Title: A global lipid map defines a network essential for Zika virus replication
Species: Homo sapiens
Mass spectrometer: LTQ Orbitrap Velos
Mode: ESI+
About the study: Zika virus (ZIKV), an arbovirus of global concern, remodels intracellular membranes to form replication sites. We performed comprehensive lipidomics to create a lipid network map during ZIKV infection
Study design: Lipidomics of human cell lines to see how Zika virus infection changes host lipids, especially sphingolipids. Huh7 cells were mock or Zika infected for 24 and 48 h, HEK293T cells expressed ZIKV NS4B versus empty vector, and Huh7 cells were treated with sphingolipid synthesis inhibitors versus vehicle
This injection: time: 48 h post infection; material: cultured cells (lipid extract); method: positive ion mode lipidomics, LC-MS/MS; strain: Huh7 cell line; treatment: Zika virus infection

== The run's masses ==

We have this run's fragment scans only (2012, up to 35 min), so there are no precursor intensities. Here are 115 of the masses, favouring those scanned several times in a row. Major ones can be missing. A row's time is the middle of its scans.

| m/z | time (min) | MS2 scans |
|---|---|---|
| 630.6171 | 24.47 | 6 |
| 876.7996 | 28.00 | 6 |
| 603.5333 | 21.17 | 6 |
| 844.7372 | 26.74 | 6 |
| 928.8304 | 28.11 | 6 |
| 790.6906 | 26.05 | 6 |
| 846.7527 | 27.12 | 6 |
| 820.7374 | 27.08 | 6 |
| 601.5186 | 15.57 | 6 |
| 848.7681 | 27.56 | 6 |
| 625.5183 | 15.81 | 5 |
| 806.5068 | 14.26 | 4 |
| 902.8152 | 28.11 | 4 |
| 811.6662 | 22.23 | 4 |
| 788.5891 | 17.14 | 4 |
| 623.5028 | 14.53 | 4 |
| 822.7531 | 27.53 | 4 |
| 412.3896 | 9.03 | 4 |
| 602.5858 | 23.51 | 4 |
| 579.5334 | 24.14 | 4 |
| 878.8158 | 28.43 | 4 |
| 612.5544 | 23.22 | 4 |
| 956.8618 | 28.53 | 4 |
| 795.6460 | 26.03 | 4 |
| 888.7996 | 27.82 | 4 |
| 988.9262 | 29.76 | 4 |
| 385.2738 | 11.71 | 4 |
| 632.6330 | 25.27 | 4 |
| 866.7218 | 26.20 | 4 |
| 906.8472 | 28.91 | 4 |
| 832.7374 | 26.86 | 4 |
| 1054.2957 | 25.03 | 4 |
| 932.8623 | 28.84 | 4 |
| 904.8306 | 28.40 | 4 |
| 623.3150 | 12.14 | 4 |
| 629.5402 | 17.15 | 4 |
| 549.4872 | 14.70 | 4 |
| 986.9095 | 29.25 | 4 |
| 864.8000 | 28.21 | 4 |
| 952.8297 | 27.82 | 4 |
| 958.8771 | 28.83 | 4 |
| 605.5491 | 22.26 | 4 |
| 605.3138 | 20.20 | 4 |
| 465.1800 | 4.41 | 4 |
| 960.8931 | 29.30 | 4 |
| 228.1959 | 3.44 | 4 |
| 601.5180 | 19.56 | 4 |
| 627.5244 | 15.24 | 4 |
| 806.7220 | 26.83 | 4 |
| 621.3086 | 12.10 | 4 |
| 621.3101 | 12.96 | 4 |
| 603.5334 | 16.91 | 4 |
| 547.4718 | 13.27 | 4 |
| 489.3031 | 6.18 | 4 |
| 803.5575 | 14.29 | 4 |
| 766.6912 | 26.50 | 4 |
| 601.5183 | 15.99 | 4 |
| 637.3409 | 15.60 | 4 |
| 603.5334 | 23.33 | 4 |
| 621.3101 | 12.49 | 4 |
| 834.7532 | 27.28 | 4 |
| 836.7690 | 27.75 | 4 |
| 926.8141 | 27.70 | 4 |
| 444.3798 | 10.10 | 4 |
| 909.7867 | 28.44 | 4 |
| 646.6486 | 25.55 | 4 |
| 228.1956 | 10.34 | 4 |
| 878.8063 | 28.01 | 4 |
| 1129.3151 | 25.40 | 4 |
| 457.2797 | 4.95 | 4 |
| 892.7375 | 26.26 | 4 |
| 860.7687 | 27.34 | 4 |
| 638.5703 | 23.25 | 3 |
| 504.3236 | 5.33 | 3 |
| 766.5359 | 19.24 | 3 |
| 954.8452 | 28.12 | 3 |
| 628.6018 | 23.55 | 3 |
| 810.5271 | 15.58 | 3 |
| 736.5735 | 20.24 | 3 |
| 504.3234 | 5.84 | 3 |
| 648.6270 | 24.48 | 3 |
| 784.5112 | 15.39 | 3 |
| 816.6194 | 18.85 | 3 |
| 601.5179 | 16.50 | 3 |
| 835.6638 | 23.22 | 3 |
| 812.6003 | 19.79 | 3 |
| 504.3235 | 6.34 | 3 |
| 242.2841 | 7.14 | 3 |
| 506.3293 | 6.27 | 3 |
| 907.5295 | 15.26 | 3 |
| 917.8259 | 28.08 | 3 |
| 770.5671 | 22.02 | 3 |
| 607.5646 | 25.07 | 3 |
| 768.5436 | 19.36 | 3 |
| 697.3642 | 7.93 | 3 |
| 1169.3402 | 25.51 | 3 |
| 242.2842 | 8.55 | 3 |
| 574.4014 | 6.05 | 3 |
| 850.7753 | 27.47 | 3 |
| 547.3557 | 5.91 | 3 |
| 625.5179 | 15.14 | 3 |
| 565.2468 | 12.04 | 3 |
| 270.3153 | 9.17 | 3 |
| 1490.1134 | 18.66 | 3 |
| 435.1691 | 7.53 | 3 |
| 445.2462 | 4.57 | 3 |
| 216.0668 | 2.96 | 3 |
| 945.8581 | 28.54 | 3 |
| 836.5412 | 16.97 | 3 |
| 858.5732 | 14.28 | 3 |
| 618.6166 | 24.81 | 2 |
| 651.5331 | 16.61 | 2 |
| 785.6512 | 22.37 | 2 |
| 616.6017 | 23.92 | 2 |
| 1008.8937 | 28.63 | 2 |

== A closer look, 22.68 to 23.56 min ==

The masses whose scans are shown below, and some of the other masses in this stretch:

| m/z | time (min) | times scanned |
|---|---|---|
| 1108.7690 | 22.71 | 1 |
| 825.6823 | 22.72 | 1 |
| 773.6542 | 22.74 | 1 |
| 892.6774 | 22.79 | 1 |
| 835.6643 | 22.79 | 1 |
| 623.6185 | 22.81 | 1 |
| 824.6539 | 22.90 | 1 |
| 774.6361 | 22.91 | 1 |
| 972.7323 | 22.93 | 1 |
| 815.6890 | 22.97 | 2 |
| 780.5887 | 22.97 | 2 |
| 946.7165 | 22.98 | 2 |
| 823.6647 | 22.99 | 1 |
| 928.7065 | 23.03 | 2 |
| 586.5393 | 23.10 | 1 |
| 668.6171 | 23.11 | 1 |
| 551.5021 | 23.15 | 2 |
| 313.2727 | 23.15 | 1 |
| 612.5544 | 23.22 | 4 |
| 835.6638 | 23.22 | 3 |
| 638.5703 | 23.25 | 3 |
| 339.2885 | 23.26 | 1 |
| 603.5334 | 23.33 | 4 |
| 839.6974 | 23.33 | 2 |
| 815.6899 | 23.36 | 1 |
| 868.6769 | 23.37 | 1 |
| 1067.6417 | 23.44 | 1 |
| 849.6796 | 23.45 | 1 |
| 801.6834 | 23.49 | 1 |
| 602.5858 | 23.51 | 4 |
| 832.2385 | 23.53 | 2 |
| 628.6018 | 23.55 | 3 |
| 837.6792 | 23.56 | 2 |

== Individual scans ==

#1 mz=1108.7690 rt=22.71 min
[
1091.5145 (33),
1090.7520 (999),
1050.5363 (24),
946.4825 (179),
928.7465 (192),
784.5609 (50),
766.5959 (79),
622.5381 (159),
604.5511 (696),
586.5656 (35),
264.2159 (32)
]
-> Tentative composition C58H110NO18+. This scan alone may not settle the call.

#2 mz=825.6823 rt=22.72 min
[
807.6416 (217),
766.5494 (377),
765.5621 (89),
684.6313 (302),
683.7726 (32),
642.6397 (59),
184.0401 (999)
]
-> Tentatively the lipid SM 43:3;O2 (C48H93N2O6P, [M+H]+). This scan alone may not settle the call.
Peak formulas, by exact mass:
- 184.0401 = C11H6NO2+
- 684.6313 = C45H82NO3+

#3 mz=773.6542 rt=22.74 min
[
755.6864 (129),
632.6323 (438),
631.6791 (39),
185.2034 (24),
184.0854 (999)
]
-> Tentatively the lipid SM 39:1;O2 (C44H89N2O6P, [M+H]+). This scan alone may not settle the call.
Peak formulas, by exact mass:
- 632.6323 = C42H82NO2+

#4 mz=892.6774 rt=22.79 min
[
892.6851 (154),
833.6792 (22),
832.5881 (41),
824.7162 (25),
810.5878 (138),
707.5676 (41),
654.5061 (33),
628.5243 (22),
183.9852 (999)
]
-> Ion formula C52H95NO8P+; adduct and structure open. This scan alone may not settle the call. Much of the strong signal is not assigned to this ion.

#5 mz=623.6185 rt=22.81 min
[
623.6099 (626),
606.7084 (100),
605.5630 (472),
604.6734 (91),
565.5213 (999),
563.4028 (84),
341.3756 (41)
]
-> Reads as inorganic or metal-containing ion. This scan alone may not settle the call.

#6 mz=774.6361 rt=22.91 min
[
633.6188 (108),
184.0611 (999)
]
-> Tentatively the lipid PE O-39:1 (C44H88NO7P, [M+H]+).
Peak formulas, by exact mass:
- 184.0611 = C8H10NO4+
- 633.6188 = C42H81O3+

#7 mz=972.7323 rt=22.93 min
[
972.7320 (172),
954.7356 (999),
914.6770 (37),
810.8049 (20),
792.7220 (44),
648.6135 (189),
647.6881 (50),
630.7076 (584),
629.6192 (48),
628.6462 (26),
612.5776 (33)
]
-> Tentative composition C54H102NO13+.

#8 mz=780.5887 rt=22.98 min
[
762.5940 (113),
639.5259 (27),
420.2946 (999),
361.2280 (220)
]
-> Ion formula C45H83NO7P+; adduct and structure open. This scan alone may not settle the call.

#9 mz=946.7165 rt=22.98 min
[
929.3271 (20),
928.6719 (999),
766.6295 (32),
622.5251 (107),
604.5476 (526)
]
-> Ion formula C52H100NO13+; adduct and structure open. This scan alone may not settle the call. Much of the strong signal is not assigned to this ion.

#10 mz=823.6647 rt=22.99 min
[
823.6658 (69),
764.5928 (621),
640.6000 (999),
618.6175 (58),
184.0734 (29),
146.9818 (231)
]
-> Likely formula C46H93N2O6P ([M+Na]+, ion C46H93N2NaO6P+). Likely class: Sphingolipids.
Peak formulas, by exact mass:
- 146.9818 = C2H5NaO4P+
- 764.5928 = C43H84NNaO6P+
- 823.6658 = C46H93N2NaO6P+ precursor

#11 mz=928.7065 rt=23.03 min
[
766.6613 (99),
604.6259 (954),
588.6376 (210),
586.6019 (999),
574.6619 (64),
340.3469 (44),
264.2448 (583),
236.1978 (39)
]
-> Tentatively the lipid Hex2Cer 40:1;O2 (C52H99NO13, [M+H-H2O]+). This scan alone may not settle the call.

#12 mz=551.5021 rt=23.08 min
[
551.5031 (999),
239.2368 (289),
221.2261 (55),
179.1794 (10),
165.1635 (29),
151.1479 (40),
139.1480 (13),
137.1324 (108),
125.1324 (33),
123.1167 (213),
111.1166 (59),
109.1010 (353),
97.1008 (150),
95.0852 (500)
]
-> Ion formula C35H67O4+; adduct and structure open. Likely class: Glycerolipids.
Peak formulas, by exact mass:
- 95.0852 = C7H11+
- 97.1008 = C7H13+
- 109.1010 = C8H13+
- 111.1166 = C8H15+
- 123.1167 = C9H15+
- 125.1324 = C9H17+
- 137.1324 = C10H17+
- 151.1479 = C11H19+
- 165.1635 = C12H21+
- 221.2261 = C16H29+
- 239.2368 = C16H31O+
- 551.5031 = C35H67O4+ precursor

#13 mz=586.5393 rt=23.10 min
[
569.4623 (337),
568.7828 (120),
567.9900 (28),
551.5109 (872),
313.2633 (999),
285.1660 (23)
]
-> Ion formula C35H72NO5+; adduct and structure open. This scan alone may not settle the call.

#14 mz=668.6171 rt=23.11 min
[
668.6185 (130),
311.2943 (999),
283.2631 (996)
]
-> Tentative composition C41H82NO5+.
Peak formulas, by exact mass:
- 283.2631 = C18H35O2+
- 311.2943 = C20H39O2+
- 668.6185 = C41H82NO5+ precursor

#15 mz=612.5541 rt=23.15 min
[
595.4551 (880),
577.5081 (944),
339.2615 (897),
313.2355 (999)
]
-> Tentative composition C37H74NO5+.

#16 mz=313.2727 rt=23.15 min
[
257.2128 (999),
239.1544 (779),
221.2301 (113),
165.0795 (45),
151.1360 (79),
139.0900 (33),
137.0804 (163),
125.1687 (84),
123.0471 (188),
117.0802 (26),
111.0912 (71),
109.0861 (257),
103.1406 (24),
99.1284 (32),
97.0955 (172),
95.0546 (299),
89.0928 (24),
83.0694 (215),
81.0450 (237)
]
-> Tentative composition C19H37O3+. This scan alone may not settle the call. Much of the strong signal is not assigned to this ion.

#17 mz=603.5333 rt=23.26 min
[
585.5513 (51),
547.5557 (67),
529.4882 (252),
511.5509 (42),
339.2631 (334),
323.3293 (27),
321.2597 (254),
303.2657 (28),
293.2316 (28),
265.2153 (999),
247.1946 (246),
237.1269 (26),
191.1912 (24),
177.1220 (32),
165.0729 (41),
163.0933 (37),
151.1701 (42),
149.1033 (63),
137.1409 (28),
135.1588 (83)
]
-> Ion formula C39H71O4+; adduct and structure open. This scan alone may not settle the call.

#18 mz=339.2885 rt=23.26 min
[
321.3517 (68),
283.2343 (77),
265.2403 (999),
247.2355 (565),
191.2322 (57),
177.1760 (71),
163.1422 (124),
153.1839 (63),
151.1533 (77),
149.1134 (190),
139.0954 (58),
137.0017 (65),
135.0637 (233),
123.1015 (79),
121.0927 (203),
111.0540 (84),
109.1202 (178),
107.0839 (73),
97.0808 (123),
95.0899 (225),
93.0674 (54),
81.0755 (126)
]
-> Ion formula C21H39O3+; adduct and structure open. This scan alone may not settle the call. Much of the strong signal is not assigned to this ion.

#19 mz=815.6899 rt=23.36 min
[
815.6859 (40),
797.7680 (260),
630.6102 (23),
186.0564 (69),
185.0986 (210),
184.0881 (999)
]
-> Tentatively the lipid SM 42:2;O2 (C47H93N2O6P, [M+H]+). What was isolated is the M+2 isotope of that ion.

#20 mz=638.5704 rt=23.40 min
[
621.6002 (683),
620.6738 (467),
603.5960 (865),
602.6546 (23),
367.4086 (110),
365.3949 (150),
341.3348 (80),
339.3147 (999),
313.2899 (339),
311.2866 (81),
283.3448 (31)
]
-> Ion formula C39H76NO5+; adduct and structure open. This scan alone may not settle the call. Much of the strong signal is not assigned to this ion.

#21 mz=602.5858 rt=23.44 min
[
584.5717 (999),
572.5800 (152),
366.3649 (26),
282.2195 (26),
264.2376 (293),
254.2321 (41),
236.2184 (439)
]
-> Ion formula C40H76NO2+; adduct and structure open. This scan alone may not settle the call.

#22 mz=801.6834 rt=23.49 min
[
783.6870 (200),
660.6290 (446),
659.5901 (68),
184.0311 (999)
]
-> Likely formula C46H93N2O6P ([M+H]+, ion C46H94N2O6P+).
Peak formulas, by exact mass:
- 660.6290 = C43H82NO3+

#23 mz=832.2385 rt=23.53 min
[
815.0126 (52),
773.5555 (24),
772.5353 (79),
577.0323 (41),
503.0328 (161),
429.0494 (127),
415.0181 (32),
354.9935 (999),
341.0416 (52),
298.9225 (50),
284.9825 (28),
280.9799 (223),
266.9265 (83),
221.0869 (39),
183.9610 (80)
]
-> Reads as siloxane background ion. This scan alone may not settle the call.

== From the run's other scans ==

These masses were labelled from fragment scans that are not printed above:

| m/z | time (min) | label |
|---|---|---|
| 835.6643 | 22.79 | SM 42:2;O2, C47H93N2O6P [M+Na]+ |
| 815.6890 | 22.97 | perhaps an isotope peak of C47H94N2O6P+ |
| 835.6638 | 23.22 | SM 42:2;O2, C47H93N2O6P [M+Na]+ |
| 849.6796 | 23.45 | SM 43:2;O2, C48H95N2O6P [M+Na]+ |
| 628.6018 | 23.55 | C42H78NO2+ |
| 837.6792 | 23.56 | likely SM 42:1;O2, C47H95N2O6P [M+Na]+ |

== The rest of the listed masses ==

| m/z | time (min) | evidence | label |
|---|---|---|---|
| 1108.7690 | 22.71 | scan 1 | tentatively C58H110NO18+ |
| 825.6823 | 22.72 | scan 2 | tentatively SM 43:3;O2, C48H93N2O6P [M+H]+ |
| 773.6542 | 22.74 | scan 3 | tentatively SM 39:1;O2, C44H89N2O6P [M+H]+ |
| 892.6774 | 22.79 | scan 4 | probably C52H95NO8P+ (the spectrum may be mixed) |
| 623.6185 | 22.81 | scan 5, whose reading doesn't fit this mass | no label |
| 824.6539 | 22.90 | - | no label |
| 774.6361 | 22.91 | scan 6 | tentatively PE O-39:1, C44H88NO7P [M+H]+ |
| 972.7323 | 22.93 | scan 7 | tentatively C54H102NO13+ |
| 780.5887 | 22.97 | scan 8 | probably C45H83NO7P+ |
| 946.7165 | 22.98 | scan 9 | probably C52H100NO13+ (the spectrum may be mixed) |
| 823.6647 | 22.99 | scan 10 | probably C46H93N2O6P [M+Na]+ |
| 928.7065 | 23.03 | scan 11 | tentatively Hex2Cer 40:1;O2, C52H99NO13 [M+H-H2O]+ |
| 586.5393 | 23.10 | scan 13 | probably C35H72NO5+ |
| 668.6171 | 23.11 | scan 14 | tentatively C41H82NO5+ |
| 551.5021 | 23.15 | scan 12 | C35H67O4+ |
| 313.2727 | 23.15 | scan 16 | tentatively C19H37O3+ (the spectrum may be mixed) |
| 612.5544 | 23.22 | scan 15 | tentatively C37H74NO5+ |
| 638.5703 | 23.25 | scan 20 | probably C39H76NO5+ (the spectrum may be mixed) |
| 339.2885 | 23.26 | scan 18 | probably C21H39O3+ (the spectrum may be mixed) |
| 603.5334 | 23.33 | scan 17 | probably C39H71O4+ |
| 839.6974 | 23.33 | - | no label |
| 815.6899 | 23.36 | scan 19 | perhaps an isotope peak of C47H94N2O6P+ |
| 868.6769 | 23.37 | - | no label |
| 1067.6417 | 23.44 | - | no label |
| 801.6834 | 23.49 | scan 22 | probably C46H93N2O6P [M+H]+ |
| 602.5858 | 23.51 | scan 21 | probably C40H76NO2+ |
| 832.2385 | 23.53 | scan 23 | probably a siloxane background ion |